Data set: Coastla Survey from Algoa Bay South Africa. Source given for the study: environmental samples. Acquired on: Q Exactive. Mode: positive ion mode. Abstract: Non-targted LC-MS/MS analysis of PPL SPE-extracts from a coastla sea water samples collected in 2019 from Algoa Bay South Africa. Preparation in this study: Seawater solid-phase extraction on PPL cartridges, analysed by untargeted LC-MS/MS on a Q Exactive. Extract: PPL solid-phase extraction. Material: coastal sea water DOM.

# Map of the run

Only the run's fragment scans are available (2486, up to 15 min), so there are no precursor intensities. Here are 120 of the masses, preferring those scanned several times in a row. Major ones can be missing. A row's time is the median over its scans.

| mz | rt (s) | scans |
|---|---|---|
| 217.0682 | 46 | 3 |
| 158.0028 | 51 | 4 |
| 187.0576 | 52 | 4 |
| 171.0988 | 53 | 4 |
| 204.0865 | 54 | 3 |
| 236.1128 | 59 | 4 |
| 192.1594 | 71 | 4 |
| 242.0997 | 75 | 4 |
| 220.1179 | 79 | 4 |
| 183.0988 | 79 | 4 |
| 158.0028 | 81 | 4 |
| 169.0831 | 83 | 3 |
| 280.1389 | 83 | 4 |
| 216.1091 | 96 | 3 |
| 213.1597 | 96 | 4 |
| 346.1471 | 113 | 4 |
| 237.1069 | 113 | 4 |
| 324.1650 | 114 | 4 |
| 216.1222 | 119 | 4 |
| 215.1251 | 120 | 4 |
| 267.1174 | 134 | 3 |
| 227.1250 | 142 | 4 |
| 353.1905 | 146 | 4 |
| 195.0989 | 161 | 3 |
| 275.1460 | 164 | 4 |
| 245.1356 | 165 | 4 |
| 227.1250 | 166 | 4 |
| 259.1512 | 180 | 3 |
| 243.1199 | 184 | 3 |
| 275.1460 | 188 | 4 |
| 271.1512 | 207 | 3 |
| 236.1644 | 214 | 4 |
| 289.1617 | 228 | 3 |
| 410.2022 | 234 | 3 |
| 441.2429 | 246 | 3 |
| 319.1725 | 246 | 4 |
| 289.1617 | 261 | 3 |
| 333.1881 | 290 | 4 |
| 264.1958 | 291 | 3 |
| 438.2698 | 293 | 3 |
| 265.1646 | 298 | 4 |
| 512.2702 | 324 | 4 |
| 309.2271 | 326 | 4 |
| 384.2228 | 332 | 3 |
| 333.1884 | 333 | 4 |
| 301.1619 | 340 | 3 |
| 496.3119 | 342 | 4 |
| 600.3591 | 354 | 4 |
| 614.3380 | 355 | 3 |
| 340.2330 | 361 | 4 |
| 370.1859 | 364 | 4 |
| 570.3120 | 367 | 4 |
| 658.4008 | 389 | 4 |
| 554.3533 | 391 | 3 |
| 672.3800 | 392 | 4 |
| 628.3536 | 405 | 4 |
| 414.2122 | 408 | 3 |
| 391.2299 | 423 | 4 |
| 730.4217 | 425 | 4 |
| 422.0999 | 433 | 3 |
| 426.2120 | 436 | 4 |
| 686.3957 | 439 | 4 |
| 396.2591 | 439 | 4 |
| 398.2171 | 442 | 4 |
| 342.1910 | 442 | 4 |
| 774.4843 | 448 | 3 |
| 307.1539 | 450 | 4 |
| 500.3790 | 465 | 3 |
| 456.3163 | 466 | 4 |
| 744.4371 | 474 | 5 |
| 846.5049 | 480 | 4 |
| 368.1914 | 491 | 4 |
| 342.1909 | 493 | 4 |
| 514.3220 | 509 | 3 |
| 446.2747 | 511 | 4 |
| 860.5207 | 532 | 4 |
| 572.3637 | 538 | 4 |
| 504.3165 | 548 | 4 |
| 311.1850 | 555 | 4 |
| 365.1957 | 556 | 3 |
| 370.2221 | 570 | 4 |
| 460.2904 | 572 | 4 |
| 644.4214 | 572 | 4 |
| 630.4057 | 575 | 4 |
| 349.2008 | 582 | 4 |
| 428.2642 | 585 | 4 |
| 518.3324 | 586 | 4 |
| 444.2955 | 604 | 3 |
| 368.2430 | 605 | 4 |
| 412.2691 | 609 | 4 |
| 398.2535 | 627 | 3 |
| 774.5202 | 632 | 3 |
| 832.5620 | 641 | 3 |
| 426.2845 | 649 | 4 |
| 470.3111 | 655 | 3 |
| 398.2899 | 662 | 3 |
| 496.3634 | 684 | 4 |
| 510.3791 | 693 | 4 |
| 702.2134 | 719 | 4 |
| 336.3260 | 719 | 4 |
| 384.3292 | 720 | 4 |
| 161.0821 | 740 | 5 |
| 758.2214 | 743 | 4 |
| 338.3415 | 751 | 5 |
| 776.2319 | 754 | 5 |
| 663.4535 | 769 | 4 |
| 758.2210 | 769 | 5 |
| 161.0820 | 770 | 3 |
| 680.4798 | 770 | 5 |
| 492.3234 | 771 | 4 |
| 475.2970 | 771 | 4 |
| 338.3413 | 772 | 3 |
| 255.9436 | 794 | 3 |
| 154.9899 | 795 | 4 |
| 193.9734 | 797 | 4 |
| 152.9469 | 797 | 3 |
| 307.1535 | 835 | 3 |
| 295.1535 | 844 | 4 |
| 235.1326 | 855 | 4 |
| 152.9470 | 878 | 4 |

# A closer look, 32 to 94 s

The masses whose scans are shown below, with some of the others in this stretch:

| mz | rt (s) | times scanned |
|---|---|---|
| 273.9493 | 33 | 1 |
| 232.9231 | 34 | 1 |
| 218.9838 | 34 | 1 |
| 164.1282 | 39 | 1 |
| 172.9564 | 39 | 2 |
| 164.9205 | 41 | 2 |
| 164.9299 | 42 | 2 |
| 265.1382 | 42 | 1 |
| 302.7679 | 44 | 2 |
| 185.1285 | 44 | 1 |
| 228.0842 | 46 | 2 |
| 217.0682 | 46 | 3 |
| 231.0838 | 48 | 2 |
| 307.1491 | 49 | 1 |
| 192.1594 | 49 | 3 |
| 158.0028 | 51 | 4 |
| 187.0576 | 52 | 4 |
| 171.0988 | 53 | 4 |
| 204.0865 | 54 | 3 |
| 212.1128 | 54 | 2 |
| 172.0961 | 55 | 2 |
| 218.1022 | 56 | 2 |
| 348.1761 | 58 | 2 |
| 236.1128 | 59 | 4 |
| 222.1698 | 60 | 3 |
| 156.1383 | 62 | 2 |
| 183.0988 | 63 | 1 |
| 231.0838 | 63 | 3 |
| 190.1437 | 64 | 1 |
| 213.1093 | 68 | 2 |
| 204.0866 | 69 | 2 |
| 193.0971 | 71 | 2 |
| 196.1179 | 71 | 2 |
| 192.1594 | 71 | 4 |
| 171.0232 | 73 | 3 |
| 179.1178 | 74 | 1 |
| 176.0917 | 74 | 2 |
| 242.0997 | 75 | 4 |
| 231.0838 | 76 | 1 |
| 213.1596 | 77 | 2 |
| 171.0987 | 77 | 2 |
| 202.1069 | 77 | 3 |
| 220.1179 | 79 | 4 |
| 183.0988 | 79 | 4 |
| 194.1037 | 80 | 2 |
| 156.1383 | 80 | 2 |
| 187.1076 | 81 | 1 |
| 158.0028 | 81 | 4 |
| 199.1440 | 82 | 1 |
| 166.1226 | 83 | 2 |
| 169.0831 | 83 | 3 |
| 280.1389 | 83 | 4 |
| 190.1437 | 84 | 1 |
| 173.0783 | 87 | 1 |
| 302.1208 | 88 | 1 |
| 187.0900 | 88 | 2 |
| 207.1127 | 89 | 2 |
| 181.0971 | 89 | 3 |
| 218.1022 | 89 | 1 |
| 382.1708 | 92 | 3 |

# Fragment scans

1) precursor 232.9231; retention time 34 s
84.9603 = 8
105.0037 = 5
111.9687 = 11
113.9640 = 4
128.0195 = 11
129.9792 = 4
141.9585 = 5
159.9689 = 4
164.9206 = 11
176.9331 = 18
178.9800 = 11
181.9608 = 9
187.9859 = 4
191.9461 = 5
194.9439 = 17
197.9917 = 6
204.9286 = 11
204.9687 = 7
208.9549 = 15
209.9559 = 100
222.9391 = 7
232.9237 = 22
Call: Likely inorganic or metal-containing ion. (p = 0.80)

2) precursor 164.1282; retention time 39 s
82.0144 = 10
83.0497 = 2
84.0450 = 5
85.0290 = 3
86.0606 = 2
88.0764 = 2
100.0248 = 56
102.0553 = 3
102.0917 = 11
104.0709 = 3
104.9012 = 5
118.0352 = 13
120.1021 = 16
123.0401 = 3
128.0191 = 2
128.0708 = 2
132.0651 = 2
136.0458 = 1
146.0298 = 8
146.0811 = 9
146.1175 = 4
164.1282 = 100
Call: Fragment formulas: 146.1175 C7H16NO2+, 120.1021 C5H14NO2+, 102.0917 C5H12NO+, 84.0450 C4H6NO+. Tentative composition C7H18NO3+.

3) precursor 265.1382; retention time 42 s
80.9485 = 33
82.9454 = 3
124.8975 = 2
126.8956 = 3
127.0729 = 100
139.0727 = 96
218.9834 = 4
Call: C7H13N12+; most likely C7H12N12 as [M+H]+. No structure assigned. (p = 0.81).
Ranked candidates for C7H12N12 [M+H]+: Nc1nc(N)nc(NCNc2nc(N)nc(N)n2)n1: 55%; something else: 45%

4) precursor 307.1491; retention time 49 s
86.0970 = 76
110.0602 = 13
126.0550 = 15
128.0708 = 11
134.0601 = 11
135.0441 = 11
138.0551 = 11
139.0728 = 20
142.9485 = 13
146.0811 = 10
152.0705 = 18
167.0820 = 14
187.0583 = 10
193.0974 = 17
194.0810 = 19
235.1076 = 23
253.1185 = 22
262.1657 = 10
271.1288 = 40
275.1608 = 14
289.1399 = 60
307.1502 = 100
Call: Mass differences fit H2O to 289.1399, 2 H2O to 271.1288, 3 H2O to 253.1185. Formula candidates: C12H23N2O7+, score 0.87. If right, neutral C12H22N2O7, [M+H]+. Assuming C12H23N2O7+: assigned ions: 289.1399 C12H21N2O6+, 271.1288 C12H19N2O5+, 253.1185 C12H17N2O4+, 235.1076 C12H15N2O3+, 194.0810 C10H12NO3+, 86.0970 C5H12N+.

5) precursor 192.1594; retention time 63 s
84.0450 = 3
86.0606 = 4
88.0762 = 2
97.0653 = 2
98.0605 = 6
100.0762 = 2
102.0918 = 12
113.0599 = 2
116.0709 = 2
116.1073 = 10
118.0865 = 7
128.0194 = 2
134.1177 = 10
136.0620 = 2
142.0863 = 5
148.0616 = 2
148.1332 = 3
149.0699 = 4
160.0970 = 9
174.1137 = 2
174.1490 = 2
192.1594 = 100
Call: Assigned ions: 134.1177 C6H16NO2+, 118.0865 C5H12NO2+, 116.1073 C6H14NO+, 102.0918 C5H12NO+. Composition C9H22NO3+; not identified further. (p = 0.99)

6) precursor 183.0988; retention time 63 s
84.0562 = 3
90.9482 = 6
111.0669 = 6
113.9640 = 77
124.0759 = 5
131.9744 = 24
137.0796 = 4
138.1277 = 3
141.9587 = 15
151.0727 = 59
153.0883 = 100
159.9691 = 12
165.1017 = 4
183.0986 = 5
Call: Mass differences fit CH2O to 153.0883, CH4O to 151.0727. Tentative composition C6H11N6O+. Another ion of the same compound would help confirm this. (p = 0.80)

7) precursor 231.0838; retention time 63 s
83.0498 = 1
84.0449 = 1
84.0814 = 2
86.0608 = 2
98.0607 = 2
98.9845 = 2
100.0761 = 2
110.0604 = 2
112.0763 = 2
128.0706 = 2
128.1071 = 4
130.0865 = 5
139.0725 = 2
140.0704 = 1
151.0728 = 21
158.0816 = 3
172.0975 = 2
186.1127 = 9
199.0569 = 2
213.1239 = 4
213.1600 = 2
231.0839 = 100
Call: Tentative composition C8H16NaO6+. This spectrum alone may not be enough to confirm it.

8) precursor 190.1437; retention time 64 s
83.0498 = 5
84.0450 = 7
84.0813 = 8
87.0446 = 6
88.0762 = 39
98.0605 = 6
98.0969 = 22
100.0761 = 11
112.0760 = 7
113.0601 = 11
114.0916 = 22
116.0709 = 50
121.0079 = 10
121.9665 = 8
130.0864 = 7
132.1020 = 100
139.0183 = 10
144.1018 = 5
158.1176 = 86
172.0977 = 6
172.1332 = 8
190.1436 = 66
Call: Fragment formulas: 158.1176 C8H16NO2+, 132.1020 C6H14NO2+, 116.0709 C5H10NO2+, 88.0762 C4H10NO+. Composition C9H20NO3+; not identified further. (p = 1.00)

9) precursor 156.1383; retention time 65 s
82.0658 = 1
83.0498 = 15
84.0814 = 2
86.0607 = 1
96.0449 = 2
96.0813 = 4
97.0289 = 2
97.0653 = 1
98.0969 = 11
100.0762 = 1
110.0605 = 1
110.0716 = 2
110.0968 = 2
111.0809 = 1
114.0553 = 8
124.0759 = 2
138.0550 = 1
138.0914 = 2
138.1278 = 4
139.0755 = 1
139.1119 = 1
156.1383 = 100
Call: Mass differences fit H2O to 138.1278, C2H6O to 110.0968. Peaks explained: 98.0969 C6H12N+, 83.0498 C5H7O+. C9H18NO+; most likely C9H17NO as [M+H]+. No structure assigned. (p = 0.83)

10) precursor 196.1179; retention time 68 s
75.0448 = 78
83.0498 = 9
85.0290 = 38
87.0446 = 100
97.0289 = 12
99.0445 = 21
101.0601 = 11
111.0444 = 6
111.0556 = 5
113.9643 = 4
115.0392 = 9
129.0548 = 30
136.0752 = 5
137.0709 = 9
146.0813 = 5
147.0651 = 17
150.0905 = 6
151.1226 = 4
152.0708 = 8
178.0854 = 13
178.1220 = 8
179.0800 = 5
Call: Fragment formulas: 87.0446 C4H7O2+, 75.0448 C3H7O2+. C7H18NO5+; most likely C7H14O5 as [M+NH4]+. No structure assigned. (p = 0.95). Class: Organooxygen compounds.
Ranked candidates for C7H14O5 [M+NH4]+: 2-(dimethoxymethyl)oxolane-3,4-diol, COC(OC)C1OCC(O)C1O: 4%; 5-(hydroxymethyl)-2,4-dimethoxyoxolan-3-ol, COC1OC(CO)C(OC)C1O: 3%; 2-(hydroxymethyl)-4,5-dimethoxyoxolan-3-ol, COC1OC(CO)C(O)C1OC: 3%; something else: 90%

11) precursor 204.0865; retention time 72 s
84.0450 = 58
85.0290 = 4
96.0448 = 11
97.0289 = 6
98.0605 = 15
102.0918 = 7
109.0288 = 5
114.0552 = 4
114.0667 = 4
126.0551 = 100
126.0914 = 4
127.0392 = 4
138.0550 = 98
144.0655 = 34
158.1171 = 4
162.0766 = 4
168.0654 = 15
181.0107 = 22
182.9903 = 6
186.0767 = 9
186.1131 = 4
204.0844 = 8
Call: Peaks explained: 144.0655 C6H10NO3+, 138.0550 C7H8NO2+, 126.0551 C6H8NO2+, 84.0450 C4H6NO+. [M+H-H2O]+ of N-acetylglucosamine (C8H15NO6); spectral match. CC(O)=NC1C(O)OC(CO)C(O)C1O Isomers are not excluded. (Organooxygen compounds)

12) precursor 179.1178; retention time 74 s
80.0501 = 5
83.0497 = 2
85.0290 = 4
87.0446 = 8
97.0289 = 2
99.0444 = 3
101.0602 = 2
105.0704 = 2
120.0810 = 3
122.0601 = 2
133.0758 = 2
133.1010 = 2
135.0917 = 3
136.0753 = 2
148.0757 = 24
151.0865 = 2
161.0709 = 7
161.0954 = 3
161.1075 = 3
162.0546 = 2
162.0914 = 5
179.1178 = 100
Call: Assigned ions: 162.0914 C10H12NO+, 161.1075 C10H13N2+, 148.0757 C9H10NO+, 135.0917 C8H11N2+, 120.0810 C8H10N+, 80.0501 C5H6N+. Composition C10H15N2O+; not identified further. (p = 0.97)

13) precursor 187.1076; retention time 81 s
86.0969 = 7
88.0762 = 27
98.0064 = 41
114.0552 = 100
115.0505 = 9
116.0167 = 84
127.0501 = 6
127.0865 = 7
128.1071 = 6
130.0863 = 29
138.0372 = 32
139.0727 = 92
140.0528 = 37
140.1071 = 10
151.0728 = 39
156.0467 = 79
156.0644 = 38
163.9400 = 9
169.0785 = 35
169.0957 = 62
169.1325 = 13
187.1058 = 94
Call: By mass alone: 140.1071 C8H14NO+, 130.0863 C6H12NO2+, 115.0505 C4H7N2O2+, 114.0552 C5H8NO2+, 88.0762 C4H10NO+.

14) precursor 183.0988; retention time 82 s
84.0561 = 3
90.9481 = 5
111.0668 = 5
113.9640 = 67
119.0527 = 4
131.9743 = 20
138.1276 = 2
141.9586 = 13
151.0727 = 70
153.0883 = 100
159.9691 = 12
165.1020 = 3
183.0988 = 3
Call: Mass differences fit CH2O to 153.0883, CH4O to 151.0727. Tentative composition C6H11N6O+. Another ion of the same compound would help confirm this. (p = 0.79)

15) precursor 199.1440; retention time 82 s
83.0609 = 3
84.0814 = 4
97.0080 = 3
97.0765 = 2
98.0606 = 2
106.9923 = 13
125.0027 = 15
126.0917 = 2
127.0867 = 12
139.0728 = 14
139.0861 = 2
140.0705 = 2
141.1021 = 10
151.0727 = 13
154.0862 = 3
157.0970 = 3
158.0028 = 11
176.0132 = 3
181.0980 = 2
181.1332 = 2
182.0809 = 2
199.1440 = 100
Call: Mass differences fit H2O to 181.1332, C3H6 to 157.0970, C2H7N to 154.0862, C3H9N to 140.0705. Fragments: 157.0970 C7H13N2O2+, 154.0862 C8H12NO2+, 141.1021 C7H13N2O+, 127.0867 C6H11N2O+, 84.0814 C5H10N+, 83.0609 C4H7N2+. Tentative composition C10H19N2O2+.

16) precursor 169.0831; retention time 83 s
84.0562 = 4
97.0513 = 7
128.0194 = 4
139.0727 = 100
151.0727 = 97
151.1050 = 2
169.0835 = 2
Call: Mass differences fit H2O to 151.0727, CH2O to 139.0727. Tentative composition C5H9N6O+. (p = 0.65)

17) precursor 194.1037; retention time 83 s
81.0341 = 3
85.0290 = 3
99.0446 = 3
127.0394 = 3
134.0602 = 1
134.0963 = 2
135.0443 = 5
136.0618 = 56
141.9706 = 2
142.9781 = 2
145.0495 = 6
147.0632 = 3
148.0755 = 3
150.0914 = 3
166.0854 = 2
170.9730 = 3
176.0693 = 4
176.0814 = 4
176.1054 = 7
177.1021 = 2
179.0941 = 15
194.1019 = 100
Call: By mass alone: 150.0914 C9H12NO+, 148.0755 C9H10NO+, 136.0618 C5H6N5+. Possible markers: 136.0618 (protonated adenine). Formula candidates: C8H12N5O+, score 0.16.

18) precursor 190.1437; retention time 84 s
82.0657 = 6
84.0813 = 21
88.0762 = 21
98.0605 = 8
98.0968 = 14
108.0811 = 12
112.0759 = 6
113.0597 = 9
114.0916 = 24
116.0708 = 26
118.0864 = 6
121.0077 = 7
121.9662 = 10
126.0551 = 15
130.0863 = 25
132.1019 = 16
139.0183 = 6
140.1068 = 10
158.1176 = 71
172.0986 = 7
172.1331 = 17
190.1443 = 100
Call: Fragments: 158.1176 C8H16NO2+, 116.0708 C5H10NO2+. Composition C9H20NO3+; not identified further. (p = 1.00)

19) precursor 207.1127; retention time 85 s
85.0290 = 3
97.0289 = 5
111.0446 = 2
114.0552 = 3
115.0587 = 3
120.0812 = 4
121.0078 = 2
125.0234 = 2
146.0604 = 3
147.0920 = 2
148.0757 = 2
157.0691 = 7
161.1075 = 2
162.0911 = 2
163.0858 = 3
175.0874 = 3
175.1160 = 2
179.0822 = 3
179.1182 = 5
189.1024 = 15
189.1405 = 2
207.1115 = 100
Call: Mass differences fit H2O to 189.1024, CO to 179.1182, C2H4 to 179.0822, CH4O to 175.0874. By mass alone: 161.1075 C10H13N2+, 120.0812 C8H10N+, 114.0552 C5H8NO2+, 97.0289 C5H5O2+, 85.0290 C4H5O2+. Possible markers: 120.0812 (phenylalanine immonium).

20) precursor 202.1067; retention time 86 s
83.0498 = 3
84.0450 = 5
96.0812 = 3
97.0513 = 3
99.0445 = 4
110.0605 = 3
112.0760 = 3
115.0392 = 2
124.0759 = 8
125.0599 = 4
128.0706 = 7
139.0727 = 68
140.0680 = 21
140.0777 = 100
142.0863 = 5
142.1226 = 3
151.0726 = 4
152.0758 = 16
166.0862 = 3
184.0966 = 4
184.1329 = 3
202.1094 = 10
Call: Composition C9H16NO4+; not identified further. This scan alone may not settle the call. Some main peaks are unassigned, so the spectrum may be mixed.

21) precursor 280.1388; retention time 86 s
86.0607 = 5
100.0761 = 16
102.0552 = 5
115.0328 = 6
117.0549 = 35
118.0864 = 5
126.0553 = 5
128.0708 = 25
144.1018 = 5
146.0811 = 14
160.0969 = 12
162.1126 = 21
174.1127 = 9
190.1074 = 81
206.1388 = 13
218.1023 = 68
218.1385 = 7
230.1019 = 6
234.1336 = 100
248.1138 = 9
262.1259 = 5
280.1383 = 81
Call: Fragments: 234.1336 C10H20NO5+, 218.1023 C9H16NO5+, 190.1074 C8H16NO4+, 117.0549 C5H9O3+. C11H22NO7+; most likely C11H21NO7 as [M+H]+. No structure assigned. (p = 0.88)

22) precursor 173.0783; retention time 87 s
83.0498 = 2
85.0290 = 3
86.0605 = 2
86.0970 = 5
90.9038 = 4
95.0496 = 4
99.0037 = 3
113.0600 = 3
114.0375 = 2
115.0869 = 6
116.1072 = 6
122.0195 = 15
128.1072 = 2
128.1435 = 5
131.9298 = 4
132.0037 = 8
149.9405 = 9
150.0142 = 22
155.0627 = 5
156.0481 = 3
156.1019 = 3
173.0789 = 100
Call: By mass alone: 115.0869 C5H11N2O+.

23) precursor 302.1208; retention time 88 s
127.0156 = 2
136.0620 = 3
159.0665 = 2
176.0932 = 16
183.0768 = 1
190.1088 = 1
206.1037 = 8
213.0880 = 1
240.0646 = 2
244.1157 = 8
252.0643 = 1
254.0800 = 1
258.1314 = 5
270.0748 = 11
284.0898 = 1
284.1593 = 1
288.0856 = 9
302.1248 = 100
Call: Comes out with scan 21, and together they fit one molecule, C11H21NO7, as [M+H]+ there and [M+Na]+ here. Going by this scan only: Mass differences fit CO2 to 258.1314. By mass alone: 159.0665 C8H7N4+, 136.0620 C5H6N5+. Possible markers: 136.0620 (protonated adenine).

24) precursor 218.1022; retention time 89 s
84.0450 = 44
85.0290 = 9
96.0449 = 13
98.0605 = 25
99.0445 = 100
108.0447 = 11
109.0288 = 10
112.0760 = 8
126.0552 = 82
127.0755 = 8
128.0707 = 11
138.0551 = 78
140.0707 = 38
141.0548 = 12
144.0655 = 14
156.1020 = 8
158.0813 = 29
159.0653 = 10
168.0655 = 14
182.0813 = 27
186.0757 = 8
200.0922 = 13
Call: Fragments: 138.0551 C7H8NO2+, 126.0552 C6H8NO2+, 99.0445 C5H7O2+, 84.0450 C4H6NO+. Composition C9H16NO5+; not identified further. (p = 1.00)

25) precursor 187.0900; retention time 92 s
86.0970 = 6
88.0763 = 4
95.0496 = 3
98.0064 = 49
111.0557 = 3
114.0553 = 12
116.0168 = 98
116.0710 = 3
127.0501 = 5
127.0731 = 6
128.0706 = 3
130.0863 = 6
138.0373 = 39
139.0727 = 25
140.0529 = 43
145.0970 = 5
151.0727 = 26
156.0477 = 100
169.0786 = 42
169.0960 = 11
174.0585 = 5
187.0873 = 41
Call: Mass differences fit H2O to 169.0786, CH5N to 156.0477. Fragment formulas: 156.0477 C7H10NOS+, 140.0529 C7H10NS+, 138.0373 C7H8NS+, 116.0168 C4H6NOS+, 98.0064 C4H4NS+, 86.0970 C5H12N+. C8H15N2OS+; most likely C8H14N2OS as [M+H]+. No structure assigned. (p = 0.84)

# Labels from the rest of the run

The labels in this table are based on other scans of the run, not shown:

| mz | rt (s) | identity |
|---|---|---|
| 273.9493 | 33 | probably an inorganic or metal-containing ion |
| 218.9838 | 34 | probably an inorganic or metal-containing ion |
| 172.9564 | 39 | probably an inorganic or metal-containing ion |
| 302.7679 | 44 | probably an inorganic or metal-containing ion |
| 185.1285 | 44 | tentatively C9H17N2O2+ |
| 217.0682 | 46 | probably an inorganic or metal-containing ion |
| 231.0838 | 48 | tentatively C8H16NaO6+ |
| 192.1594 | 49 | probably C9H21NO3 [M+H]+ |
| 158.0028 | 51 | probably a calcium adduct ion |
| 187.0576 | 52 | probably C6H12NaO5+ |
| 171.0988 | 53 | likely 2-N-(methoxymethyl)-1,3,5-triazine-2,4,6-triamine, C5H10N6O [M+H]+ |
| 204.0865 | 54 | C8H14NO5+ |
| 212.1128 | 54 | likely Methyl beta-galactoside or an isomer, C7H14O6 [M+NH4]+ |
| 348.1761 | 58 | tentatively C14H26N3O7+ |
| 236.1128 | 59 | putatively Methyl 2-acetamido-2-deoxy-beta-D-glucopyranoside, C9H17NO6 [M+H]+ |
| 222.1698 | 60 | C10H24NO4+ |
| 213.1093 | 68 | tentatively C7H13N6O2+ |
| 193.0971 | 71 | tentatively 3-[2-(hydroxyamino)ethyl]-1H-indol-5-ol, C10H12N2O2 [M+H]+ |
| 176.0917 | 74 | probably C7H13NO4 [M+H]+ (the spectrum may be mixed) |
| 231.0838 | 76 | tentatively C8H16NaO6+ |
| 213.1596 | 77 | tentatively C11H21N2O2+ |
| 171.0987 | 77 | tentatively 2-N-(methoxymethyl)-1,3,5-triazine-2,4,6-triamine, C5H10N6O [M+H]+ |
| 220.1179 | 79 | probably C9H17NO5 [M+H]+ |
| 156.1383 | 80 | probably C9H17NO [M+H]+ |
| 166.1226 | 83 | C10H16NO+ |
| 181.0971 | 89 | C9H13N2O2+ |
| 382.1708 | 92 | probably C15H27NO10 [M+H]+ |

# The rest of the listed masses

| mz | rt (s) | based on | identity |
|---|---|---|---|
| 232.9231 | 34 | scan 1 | probably an inorganic or metal-containing ion |
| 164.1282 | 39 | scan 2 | tentatively C7H18NO3+ |
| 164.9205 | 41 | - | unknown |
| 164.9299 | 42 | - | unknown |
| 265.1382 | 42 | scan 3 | probably C7H12N12 [M+H]+ |
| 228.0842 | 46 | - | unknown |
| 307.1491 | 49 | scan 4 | unknown |
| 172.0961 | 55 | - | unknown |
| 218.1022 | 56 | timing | probably [M+H-H2O]+ of the molecule that gives 236.1128 (C9H17NO6) |
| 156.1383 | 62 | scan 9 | probably C9H17NO [M+H]+ |
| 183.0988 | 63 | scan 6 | tentatively C6H11N6O+ |
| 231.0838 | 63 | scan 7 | tentatively C8H16NaO6+ |
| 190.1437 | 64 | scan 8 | C9H20NO3+ |
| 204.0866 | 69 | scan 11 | putatively N-acetylglucosamine, C8H15NO6 [M+H-H2O]+ |
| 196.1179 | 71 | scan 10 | probably C7H14O5 [M+NH4]+ |
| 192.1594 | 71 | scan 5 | C9H22NO3+ |
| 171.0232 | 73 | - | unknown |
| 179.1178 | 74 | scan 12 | C10H15N2O+ |
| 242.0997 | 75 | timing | probably [M+Na]+ of the molecule that gives 220.1179 (C9H17NO5) |
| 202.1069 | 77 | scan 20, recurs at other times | probably C9H16NO4+ (the spectrum may be mixed) (perhaps background, or a peak's tail) |
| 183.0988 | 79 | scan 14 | tentatively C6H11N6O+ |
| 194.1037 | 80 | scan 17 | unknown |
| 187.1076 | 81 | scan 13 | unknown |
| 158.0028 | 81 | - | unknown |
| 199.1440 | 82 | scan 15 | tentatively C10H19N2O2+ |
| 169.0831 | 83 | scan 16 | tentatively C5H9N6O+ |
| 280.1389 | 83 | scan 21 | probably C11H21NO7 [M+H]+ |
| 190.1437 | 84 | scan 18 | C9H20NO3+ |
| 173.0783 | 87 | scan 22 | unknown |
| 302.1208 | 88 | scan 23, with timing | probably [M+Na]+ of the molecule that gives 280.1389 (C11H21NO7) |
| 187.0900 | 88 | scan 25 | probably C8H14N2OS [M+H]+ |
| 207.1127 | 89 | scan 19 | unknown |
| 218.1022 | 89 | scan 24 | C9H16NO5+ |

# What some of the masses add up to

- At 59 s, 2 masses probably come from one molecule, putatively Methyl 2-acetamido-2-deoxy-beta-D-glucopyranoside (C9H17NO6): 236.1128 [M+H]+ and 218.1022 [M+H-H2O]+.
- At 79 s, 2 masses probably come from one molecule, C9H17NO5: 220.1179 [M+H]+ and 242.0997 [M+Na]+.
- At 83 s, 2 masses probably come from one molecule, C11H21NO7: 280.1389 [M+H]+ and 302.1208 [M+Na]+.